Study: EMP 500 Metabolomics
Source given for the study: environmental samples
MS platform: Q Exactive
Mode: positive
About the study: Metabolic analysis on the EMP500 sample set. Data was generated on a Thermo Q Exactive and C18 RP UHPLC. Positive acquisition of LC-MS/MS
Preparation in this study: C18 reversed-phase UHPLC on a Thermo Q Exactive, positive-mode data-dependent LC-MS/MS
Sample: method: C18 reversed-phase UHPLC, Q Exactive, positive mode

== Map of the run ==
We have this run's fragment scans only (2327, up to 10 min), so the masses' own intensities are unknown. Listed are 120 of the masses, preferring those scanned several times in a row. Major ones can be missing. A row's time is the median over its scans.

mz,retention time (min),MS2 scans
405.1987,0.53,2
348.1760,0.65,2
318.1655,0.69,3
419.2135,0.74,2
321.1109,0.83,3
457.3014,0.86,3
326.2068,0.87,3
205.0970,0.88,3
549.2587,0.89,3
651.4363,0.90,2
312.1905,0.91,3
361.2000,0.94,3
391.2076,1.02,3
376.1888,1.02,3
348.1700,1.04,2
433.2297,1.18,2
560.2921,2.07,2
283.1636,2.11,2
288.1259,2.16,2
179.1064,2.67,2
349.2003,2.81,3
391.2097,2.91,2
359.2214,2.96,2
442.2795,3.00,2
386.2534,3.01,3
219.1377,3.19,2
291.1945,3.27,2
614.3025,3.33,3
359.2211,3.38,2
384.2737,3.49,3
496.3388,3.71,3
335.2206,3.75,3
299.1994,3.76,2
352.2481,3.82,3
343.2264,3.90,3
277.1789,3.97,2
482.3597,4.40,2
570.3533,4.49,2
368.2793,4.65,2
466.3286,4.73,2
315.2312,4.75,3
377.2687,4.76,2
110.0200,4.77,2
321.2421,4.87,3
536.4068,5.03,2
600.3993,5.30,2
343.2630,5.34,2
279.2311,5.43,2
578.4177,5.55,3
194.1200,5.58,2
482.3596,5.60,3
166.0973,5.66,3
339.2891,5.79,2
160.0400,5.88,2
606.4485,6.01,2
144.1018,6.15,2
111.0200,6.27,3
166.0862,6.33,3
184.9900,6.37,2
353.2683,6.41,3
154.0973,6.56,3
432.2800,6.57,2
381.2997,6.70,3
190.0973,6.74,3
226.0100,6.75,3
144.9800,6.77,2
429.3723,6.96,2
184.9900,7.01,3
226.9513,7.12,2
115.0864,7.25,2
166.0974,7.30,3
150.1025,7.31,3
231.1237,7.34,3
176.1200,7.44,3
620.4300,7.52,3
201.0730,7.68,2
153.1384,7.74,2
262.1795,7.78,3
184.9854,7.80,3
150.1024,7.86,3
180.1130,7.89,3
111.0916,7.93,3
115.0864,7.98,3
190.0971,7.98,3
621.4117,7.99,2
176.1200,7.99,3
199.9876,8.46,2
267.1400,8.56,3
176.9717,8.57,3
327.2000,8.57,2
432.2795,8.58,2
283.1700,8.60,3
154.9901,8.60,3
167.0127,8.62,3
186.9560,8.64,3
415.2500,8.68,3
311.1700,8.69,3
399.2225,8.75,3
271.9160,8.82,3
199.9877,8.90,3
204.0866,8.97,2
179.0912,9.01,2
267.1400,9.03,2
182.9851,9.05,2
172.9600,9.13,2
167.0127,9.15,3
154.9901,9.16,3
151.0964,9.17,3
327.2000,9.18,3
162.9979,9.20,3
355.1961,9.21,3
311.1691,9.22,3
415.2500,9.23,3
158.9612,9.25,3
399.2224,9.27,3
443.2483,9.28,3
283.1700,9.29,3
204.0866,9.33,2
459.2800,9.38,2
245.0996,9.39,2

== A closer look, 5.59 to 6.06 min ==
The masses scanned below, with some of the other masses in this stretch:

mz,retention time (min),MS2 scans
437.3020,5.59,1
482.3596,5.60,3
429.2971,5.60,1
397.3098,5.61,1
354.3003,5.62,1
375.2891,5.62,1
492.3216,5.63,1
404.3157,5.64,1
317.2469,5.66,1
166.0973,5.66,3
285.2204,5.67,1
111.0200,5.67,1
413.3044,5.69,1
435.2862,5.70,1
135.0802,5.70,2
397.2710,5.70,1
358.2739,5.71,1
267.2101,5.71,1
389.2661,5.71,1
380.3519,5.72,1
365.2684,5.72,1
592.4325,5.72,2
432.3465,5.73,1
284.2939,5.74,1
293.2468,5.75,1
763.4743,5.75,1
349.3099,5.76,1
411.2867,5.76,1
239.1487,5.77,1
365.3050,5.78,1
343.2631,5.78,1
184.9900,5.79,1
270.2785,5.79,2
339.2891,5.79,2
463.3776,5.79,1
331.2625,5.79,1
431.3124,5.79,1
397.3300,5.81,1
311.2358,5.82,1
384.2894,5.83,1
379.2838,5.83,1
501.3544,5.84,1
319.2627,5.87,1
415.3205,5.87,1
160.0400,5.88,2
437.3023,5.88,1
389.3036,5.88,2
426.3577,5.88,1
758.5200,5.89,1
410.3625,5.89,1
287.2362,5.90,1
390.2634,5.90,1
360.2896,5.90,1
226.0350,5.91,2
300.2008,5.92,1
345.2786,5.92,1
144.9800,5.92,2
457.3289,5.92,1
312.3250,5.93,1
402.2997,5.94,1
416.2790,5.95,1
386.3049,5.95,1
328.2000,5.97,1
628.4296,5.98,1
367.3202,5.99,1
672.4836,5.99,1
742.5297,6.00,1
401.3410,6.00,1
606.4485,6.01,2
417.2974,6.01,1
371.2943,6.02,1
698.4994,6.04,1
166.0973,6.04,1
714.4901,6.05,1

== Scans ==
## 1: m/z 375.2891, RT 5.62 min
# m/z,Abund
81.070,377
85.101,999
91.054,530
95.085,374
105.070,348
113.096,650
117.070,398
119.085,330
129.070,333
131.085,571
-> Tentative composition C24H39O3+.
Peaks: 81.070 C6H9+; 85.101 C6H13+; 91.054 C7H7+; 95.085 C7H11+; 105.070 C8H9+; 113.096 C7H13O+; 117.070 C9H9+; 119.085 C9H11+; 129.070 C10H9+; 131.085 C10H11+

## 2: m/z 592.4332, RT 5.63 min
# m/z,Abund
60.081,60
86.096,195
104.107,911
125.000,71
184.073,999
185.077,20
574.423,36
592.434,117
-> lysophosphatidylcholine; LPC 23:1; C31H62NO7P; [M+H]+.
Peaks: 60.081 C3H10N+; 86.096 C5H12N+; 104.107 C5H14NO+; 125.000 C2H6O4P+; 184.073 C5H15NO4P+; 592.434 C31H63NO7P+ precursor

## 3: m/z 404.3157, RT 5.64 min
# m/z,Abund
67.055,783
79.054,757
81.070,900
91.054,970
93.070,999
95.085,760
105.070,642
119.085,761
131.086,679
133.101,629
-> Ion formula C25H42NO3+; adduct and structure open.
Peaks: 67.055 C5H7+; 79.054 C6H7+; 81.070 C6H9+; 91.054 C7H7+; 93.070 C7H9+; 95.085 C7H11+; 105.070 C8H9+; 119.085 C9H11+; 131.086 C10H11+; 133.101 C10H13+

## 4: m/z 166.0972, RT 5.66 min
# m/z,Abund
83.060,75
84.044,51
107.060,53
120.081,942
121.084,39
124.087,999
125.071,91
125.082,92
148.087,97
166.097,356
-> C8H12N3O+; most likely C8H11N3O as [M+H]+. No structure assigned.
Peaks: 83.060 C4H7N2+; 84.044 C4H6NO+; 107.060 C6H7N2+; 124.087 C6H10N3+; 125.071 C6H9N2O+; 148.087 C8H10N3+; 166.097 C8H12N3O+ precursor
Structure candidates for C8H11N3O [M+H]+, most likely first: 10% N-(4,6-dimethylpyrimidin-2-yl)acetamide, CC(=O)Nc1nc(C)cc(C)n1; 90% something else

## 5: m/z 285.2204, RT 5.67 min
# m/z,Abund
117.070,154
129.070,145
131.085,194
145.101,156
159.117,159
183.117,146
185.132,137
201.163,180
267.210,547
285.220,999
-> Ion formula C20H29O+; adduct and structure open.
Peaks: 117.070 C9H9+; 129.070 C10H9+; 131.085 C10H11+; 145.101 C11H13+; 159.117 C12H15+; 183.117 C14H15+; 185.132 C14H17+; 201.163 C15H21+; 267.210 C20H27+; 285.220 C20H29O+ precursor

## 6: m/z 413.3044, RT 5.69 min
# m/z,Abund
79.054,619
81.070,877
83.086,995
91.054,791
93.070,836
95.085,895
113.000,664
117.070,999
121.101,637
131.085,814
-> Ion formula C27H41O3+; adduct and structure open.
Peaks: 79.054 C6H7+; 81.070 C6H9+; 83.086 C6H11+; 91.054 C7H7+; 93.070 C7H9+; 95.085 C7H11+; 117.070 C9H9+; 121.101 C9H13+; 131.085 C10H11+

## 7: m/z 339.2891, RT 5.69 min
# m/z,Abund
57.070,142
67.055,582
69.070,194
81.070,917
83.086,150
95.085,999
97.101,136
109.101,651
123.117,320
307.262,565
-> Ion formula C21H39O3+; adduct and structure open.
Peaks: 57.070 C4H9+; 67.055 C5H7+; 69.070 C5H9+; 81.070 C6H9+; 83.086 C6H11+; 95.085 C7H11+; 97.101 C7H13+; 109.101 C8H13+; 123.117 C9H15+; 307.262 C20H35O2+

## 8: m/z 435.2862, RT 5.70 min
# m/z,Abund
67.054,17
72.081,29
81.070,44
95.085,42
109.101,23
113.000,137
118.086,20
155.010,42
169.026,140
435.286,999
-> C22H44O6P+; most likely C22H43O6P as [M+H]+. No structure assigned.
Peaks: 67.054 C5H7+; 81.070 C6H9+; 95.085 C7H11+; 109.101 C8H13+; 113.000 CH6O4P+; 155.010 C3H8O5P+; 169.026 C4H10O5P+; 435.286 C22H44O6P+ precursor
Structure candidates for C22H43O6P [M+H]+, most likely first: 15% CCCCCCCCC=CCCCCCCC=COCC(O)COP(=O)(O)OC (in silico); 85% something else

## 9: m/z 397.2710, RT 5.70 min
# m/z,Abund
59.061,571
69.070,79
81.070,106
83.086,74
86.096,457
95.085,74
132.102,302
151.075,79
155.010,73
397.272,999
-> Fragments with one fitting formula: 95.085 C7H11+, 86.096 C5H12N+, 83.086 C6H11+, 81.070 C6H9+, 69.070 C5H9+, 59.061 C2H7N2+. Often a marker: 86.096 (leucine or isoleucine immonium); isomers are possible. Ranked ion formulas (unconfirmed): C21H37N2O5+, score 0.10. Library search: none.

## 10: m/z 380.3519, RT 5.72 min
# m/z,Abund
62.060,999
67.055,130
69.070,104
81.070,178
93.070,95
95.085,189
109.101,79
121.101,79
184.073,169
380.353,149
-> [M+H]+ of NAE 22:2, C24H45NO2 (rule-based lipid annotation).
Peaks: 62.060 C2H8NO+; 67.055 C5H7+; 69.070 C5H9+; 81.070 C6H9+; 93.070 C7H9+; 95.085 C7H11+; 109.101 C8H13+; 121.101 C9H13+; 380.353 C24H46NO2+ precursor

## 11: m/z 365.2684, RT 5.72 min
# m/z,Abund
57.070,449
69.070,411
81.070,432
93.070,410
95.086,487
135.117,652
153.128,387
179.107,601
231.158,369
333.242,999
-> Ion formula C22H37O4+; adduct and structure open.
Peaks: 57.070 C4H9+; 69.070 C5H9+; 81.070 C6H9+; 93.070 C7H9+; 95.086 C7H11+; 135.117 C10H15+; 153.128 C10H17O+; 179.107 C11H15O2+; 231.158 C12H23O4+; 333.242 C21H33O3+

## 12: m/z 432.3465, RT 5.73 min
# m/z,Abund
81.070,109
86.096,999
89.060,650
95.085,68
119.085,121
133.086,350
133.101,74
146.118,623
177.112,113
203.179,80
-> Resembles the [M+H]+ spectrum of FA 20:4 amide of leucine (m/z 418.3316); the precursor differs by +CH2. Formula C27H45NO3, [M+H]+. The scaffold is a hypothesis.
Peaks: 81.070 C6H9+; 86.096 C5H12N+; 95.085 C7H11+; 119.085 C9H11+; 133.101 C10H13+; 146.118 C7H16NO2+; 203.179 C15H23+

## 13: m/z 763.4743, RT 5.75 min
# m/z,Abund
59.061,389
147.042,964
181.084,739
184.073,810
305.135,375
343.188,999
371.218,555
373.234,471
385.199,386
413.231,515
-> Fragments with one fitting formula: 59.061 C2H7N2+. No formula scored well. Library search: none.

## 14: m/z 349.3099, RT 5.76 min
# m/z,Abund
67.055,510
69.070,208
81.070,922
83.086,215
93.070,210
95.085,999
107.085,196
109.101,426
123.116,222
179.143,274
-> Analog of FA 18:3 methyl ester; mass difference +56.0626, +C4H8. Likely C23H40O2, observed as [M+H]+. Likely change: C4H8 more (longer chain). Treat the relationship as a lead only.
Peaks: 67.055 C5H7+; 69.070 C5H9+; 81.070 C6H9+; 83.086 C6H11+; 93.070 C7H9+; 95.085 C7H11+; 107.085 C8H11+; 109.101 C8H13+; 123.116 C9H15+; 179.143 C12H19O+

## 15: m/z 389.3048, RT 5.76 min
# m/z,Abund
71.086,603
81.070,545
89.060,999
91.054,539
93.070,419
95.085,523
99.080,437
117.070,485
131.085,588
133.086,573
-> Ion formula C25H41O3+; adduct and structure open.
Peaks: 71.086 C5H11+; 81.070 C6H9+; 91.054 C7H7+; 93.070 C7H9+; 95.085 C7H11+; 99.080 C6H11O+; 117.070 C9H9+; 131.085 C10H11+

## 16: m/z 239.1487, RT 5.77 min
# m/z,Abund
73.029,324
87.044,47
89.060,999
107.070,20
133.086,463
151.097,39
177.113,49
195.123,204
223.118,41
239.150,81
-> Ion formula C10H23O6+; adduct and structure open.
Peaks: 73.029 C3H5O2+; 87.044 C4H7O2+; 89.060 C4H9O2+; 133.086 C6H13O3+; 177.113 C8H17O4+; 195.123 C8H19O5+; 223.118 C9H19O6+; 239.150 C10H23O6+ precursor

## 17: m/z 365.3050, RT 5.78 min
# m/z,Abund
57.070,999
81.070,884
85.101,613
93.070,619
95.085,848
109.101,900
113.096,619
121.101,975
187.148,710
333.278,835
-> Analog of FA 18:2;O; mass difference +68.0626, +C5H8. That gives C23H40O3 ([M+H]+). The scaffold is a hypothesis.
Peaks: 57.070 C4H9+; 81.070 C6H9+; 85.101 C6H13+; 93.070 C7H9+; 95.085 C7H11+; 109.101 C8H13+; 121.101 C9H13+; 187.148 C14H19+

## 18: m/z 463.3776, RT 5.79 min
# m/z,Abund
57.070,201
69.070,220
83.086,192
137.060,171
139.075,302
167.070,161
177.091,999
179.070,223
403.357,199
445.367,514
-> Ion formula C29H51O4+; adduct and structure open.
Peaks: 57.070 C4H9+; 69.070 C5H9+; 83.086 C6H11+; 137.060 C8H9O2+; 139.075 C8H11O2+; 167.070 C9H11O3+; 177.091 C11H13O2+; 179.070 C10H11O3+; 403.357 C27H47O2+; 445.367 C29H49O3+

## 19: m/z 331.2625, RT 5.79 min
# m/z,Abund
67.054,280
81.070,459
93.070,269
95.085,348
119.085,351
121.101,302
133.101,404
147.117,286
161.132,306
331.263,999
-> Ion formula C22H35O2+; adduct and structure open.
Peaks: 67.054 C5H7+; 81.070 C6H9+; 93.070 C7H9+; 95.085 C7H11+; 119.085 C9H11+; 121.101 C9H13+; 133.101 C10H13+; 147.117 C11H15+; 161.132 C12H17+; 331.263 C22H35O2+ precursor

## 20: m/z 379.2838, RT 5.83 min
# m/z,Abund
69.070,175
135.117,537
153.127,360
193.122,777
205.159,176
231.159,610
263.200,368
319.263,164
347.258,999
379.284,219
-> C23H39O4+; most likely C23H38O4 as [M+H]+. No structure assigned.
Peaks: 69.070 C5H9+; 135.117 C10H15+; 153.127 C10H17O+; 193.122 C12H17O2+; 205.159 C14H21O+; 231.159 C12H23O4+; 263.200 C17H27O2+; 319.263 C21H35O2+; 347.258 C22H35O3+; 379.284 C23H39O4+ precursor

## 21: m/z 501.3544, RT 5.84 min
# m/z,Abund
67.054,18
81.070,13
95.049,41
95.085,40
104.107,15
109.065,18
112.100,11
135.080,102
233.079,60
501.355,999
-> Tentative composition C26H54KO6+. This ion alone may not settle the call.
Peaks: 67.054 C5H7+; 81.070 C6H9+; 95.049 C6H7O+; 95.085 C7H11+; 109.065 C7H9O+; 135.080 C9H11O+; 233.079 C8H18KO5+; 501.355 C26H54KO6+ precursor

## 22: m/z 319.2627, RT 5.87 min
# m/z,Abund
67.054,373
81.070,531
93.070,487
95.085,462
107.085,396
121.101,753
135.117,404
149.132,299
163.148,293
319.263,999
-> Ion formula C21H35O2+; adduct and structure open.
Peaks: 67.054 C5H7+; 81.070 C6H9+; 93.070 C7H9+; 95.085 C7H11+; 107.085 C8H11+; 121.101 C9H13+; 135.117 C10H15+; 149.132 C11H17+; 163.148 C12H19+; 319.263 C21H35O2+ precursor

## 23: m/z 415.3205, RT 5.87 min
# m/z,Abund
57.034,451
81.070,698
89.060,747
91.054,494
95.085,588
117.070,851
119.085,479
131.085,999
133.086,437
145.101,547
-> Ion formula C27H43O3+; adduct and structure open.
Peaks: 57.034 C3H5O+; 81.070 C6H9+; 91.054 C7H7+; 95.085 C7H11+; 117.070 C9H9+; 119.085 C9H11+; 131.085 C10H11+; 145.101 C11H13+

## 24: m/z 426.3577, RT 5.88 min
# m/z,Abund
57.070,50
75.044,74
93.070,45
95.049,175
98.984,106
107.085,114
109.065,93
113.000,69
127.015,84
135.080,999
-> C25H48NO4+; most likely C25H44O4 as [M+NH4]+. No structure assigned.
Peaks: 57.070 C4H9+; 75.044 C3H7O2+; 93.070 C7H9+; 95.049 C6H7O+; 107.085 C8H11+; 109.065 C7H9O+; 135.080 C9H11O+

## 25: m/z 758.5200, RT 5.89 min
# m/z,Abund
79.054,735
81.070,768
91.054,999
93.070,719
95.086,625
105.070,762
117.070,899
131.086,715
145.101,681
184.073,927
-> Ranked ion formulas (unconfirmed): C44H72NO9+, score 0.57. The first would be C44H71NO9 as [M+H]+. Assuming C44H72NO9+: peaks explained: 145.101 C11H13+, 131.086 C10H11+, 117.070 C9H9+, 105.070 C8H9+, 95.086 C7H11+, 93.070 C7H9+, 91.054 C7H7+, 81.070 C6H9+, 79.054 C6H7+. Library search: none.

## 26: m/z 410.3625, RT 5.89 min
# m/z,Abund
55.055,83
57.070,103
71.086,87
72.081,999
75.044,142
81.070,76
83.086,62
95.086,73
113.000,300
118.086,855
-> C25H48NO3+; most likely C25H47NO3 as [M+H]+. No structure assigned.
Peaks: 55.055 C4H7+; 57.070 C4H9+; 71.086 C5H11+; 72.081 C4H10N+; 75.044 C3H7O2+; 81.070 C6H9+; 83.086 C6H11+; 95.086 C7H11+; 118.086 C5H12NO2+

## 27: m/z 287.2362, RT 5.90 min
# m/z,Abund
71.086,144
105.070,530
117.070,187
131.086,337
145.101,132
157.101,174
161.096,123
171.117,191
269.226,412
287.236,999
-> Ion formula C20H31O+; adduct and structure open.
Peaks: 71.086 C5H11+; 105.070 C8H9+; 117.070 C9H9+; 131.086 C10H11+; 145.101 C11H13+; 157.101 C12H13+; 161.096 C11H13O+; 171.117 C13H15+; 269.226 C20H29+; 287.236 C20H31O+ precursor

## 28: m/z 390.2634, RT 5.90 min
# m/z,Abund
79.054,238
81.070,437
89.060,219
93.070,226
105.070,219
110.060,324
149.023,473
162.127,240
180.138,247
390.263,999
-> Tentative composition C23H36NO4+.
Peaks: 79.054 C6H7+; 81.070 C6H9+; 93.070 C7H9+; 105.070 C8H9+; 110.060 C6H8NO+; 149.023 C8H5O3+; 162.127 C11H16N+; 180.138 C11H18NO+; 390.263 C23H36NO4+ precursor

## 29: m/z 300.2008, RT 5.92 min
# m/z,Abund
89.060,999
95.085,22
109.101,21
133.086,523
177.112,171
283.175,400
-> Hexaethylene glycol, OCCOCCOCCOCCOCCOCCO; C12H26O7, [M+NH4]+. No standard was run.
Peaks: 89.060 C4H9O2+ (*CCOCCO); 133.086 C6H13O3+ (*CCOCCOCCO); 283.175 C12H27O7+
Structure candidates for C12H26O7 [M+NH4]+, most likely first: 94% Hexaethylene glycol, OCCOCCOCCOCCOCCOCCO; 6% something else

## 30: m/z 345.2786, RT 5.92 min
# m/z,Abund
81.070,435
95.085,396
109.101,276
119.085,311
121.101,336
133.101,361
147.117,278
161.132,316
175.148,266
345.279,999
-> Ion formula C23H37O2+; adduct and structure open.
Peaks: 81.070 C6H9+; 95.085 C7H11+; 109.101 C8H13+; 119.085 C9H11+; 121.101 C9H13+; 133.101 C10H13+; 147.117 C11H15+; 161.132 C12H17+; 175.148 C13H19+; 345.279 C23H37O2+ precursor

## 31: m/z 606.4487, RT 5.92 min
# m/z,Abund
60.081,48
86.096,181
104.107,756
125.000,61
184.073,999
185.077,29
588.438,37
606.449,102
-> Level 3: LPC 24:1 | C32H64NO7P | [M+H]+.
Peaks: 60.081 C3H10N+; 86.096 C5H12N+; 104.107 C5H14NO+; 125.000 C2H6O4P+; 184.073 C5H15NO4P+; 606.449 C32H65NO7P+ precursor

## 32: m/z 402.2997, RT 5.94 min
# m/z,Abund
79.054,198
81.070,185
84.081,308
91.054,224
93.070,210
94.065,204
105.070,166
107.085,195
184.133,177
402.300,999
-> Ion formula C25H40NO3+; adduct and structure open.
Peaks: 79.054 C6H7+; 81.070 C6H9+; 84.081 C5H10N+; 91.054 C7H7+; 93.070 C7H9+; 94.065 C6H8N+; 105.070 C8H9+; 107.085 C8H11+; 184.133 C10H18NO2+; 402.300 C25H40NO3+ precursor

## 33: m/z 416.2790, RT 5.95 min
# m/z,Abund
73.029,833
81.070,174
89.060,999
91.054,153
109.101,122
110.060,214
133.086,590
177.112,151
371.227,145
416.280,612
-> Ion formula C25H38NO4+; adduct and structure open.
Peaks: 73.029 C3H5O2+; 81.070 C6H9+; 91.054 C7H7+; 109.101 C8H13+; 110.060 C6H8NO+; 416.280 C25H38NO4+ precursor

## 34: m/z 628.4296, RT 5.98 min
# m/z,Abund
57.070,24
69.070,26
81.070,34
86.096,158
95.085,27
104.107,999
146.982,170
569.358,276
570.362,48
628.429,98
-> Comes out with scan 31, and together they fit one molecule, C32H64NO7P, as [M+H]+ there and [M+Na]+ here. [M+Na]+ of LPC 24:1, C32H64NO7P.
Peaks: 86.096 C5H12N+; 104.107 C5H14NO+; 146.982 C2H5NaO4P+; 569.358 C29H55NaO7P+; 628.429 C32H64NNaO7P+ precursor

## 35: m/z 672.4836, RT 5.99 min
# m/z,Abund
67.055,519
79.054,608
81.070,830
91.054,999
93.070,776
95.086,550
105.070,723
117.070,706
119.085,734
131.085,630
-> Fragments with one fitting formula: 131.085 C10H11+, 119.085 C9H11+, 117.070 C9H9+, 105.070 C8H9+, 95.086 C7H11+, 93.070 C7H9+, 91.054 C7H7+, 81.070 C6H9+, 79.054 C6H7+, 67.055 C5H7+. Often a marker: 91.054 (benzyl or tropylium); isomers are possible. No formula scored well. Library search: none.

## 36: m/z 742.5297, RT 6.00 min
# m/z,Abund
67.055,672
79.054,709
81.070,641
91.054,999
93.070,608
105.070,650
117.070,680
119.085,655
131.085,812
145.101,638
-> Fragments with one fitting formula: 145.101 C11H13+, 131.085 C10H11+, 119.085 C9H11+, 117.070 C9H9+, 105.070 C8H9+, 93.070 C7H9+, 91.054 C7H7+, 81.070 C6H9+, 79.054 C6H7+, 67.055 C5H7+. Often a marker: 91.054 (benzyl or tropylium); isomers are possible. Ranked ion formulas (unconfirmed): C37H76NO13+, score 0.36. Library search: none.

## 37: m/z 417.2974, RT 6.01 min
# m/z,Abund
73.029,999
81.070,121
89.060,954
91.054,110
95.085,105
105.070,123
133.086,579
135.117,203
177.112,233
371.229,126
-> Fragments with one fitting formula: 135.117 C10H15+, 105.070 C8H9+, 95.085 C7H11+, 91.054 C7H7+, 89.060 C4H9O2+, 81.070 C6H9+, 73.029 C3H5O2+. Often a marker: 89.060 (polyethylene glycol unit); isomers are possible. No formula scored well. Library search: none.

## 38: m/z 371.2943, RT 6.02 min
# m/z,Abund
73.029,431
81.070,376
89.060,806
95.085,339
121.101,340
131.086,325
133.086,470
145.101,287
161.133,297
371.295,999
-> C25H39O2+; most likely C25H42O4 as [M+H-2H2O]+. No structure assigned.
Peaks: 73.029 C3H5O2+; 81.070 C6H9+; 95.085 C7H11+; 121.101 C9H13+; 131.086 C10H11+; 145.101 C11H13+; 161.133 C12H17+; 371.295 C25H39O2+ precursor

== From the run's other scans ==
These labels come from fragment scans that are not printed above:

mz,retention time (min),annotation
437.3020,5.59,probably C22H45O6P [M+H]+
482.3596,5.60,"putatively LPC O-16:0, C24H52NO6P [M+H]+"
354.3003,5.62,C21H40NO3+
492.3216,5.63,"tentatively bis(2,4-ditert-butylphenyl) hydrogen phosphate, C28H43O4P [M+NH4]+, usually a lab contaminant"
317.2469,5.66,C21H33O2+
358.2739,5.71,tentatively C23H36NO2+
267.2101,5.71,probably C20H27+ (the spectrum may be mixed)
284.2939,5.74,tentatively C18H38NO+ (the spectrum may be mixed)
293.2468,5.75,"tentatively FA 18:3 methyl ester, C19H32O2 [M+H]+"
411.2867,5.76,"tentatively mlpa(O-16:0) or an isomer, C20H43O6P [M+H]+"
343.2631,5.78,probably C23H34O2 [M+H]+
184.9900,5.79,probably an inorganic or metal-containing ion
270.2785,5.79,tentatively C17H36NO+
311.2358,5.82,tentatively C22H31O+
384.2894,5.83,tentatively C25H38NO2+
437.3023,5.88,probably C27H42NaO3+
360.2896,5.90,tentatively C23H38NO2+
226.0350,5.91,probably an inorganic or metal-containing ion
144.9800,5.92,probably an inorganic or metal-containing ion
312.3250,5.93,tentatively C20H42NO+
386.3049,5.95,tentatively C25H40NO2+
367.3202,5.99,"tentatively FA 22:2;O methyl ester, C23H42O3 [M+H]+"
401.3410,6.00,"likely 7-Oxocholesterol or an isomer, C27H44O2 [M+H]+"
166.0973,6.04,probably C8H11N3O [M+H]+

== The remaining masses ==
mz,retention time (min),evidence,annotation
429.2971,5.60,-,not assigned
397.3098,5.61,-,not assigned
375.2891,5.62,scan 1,tentatively C24H39O3+
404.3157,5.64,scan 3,C25H42NO3+
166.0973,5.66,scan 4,probably C8H11N3O [M+H]+
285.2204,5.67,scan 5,C20H29O+
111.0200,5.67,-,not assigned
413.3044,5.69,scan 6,C27H41O3+
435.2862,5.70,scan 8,probably C22H43O6P [M+H]+
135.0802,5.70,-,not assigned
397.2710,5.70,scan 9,not assigned
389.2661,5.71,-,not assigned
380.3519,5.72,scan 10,"NAE 22:2, C24H45NO2 [M+H]+"
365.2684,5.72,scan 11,C22H37O4+
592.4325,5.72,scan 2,"LPC 23:1, C31H62NO7P [M+H]+"
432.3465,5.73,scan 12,probably C27H45NO3 [M+H]+
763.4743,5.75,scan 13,not assigned
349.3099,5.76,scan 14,probably C23H40O2 [M+H]+
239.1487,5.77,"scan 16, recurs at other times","C10H23O6+ (perhaps background, or a peak's tail)"
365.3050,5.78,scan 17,probably C23H40O3 [M+H]+
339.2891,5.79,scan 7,C21H39O3+
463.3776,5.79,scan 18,C29H51O4+
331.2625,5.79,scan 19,C22H35O2+
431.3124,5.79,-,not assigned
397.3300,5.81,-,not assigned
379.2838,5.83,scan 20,probably C23H38O4 [M+H]+
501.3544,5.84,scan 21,tentatively C26H54KO6+
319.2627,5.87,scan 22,C21H35O2+
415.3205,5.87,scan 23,C27H43O3+
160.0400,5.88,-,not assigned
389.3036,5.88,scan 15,C25H41O3+
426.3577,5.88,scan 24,probably C25H44O4 [M+NH4]+
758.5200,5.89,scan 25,not assigned
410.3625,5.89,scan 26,probably C25H47NO3 [M+H]+
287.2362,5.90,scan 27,C20H31O+
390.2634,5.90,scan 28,tentatively C23H36NO4+
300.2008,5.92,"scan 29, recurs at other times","Hexaethylene glycol, C12H26O7 [M+NH4]+, usually a lab contaminant (perhaps background, or a peak's tail)"
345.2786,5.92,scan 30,C23H37O2+
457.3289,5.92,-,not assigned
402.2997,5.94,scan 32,C25H40NO3+
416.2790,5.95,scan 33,C25H38NO4+
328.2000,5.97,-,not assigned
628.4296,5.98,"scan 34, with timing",probably [M+Na]+ of the molecule that gives 606.4485 (LPC 24:1)
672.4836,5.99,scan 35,not assigned
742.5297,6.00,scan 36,not assigned
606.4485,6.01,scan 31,"LPC 24:1, C32H64NO7P [M+H]+"
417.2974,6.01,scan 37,not assigned
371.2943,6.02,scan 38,probably C25H42O4 [M+H-2H2O]+
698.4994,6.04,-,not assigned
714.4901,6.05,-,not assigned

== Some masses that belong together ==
- At 6.01 min, 2 masses probably come from one molecule, LPC 24:1 (C32H64NO7P): 606.4485 [M+H]+ and 628.4296 [M+Na]+.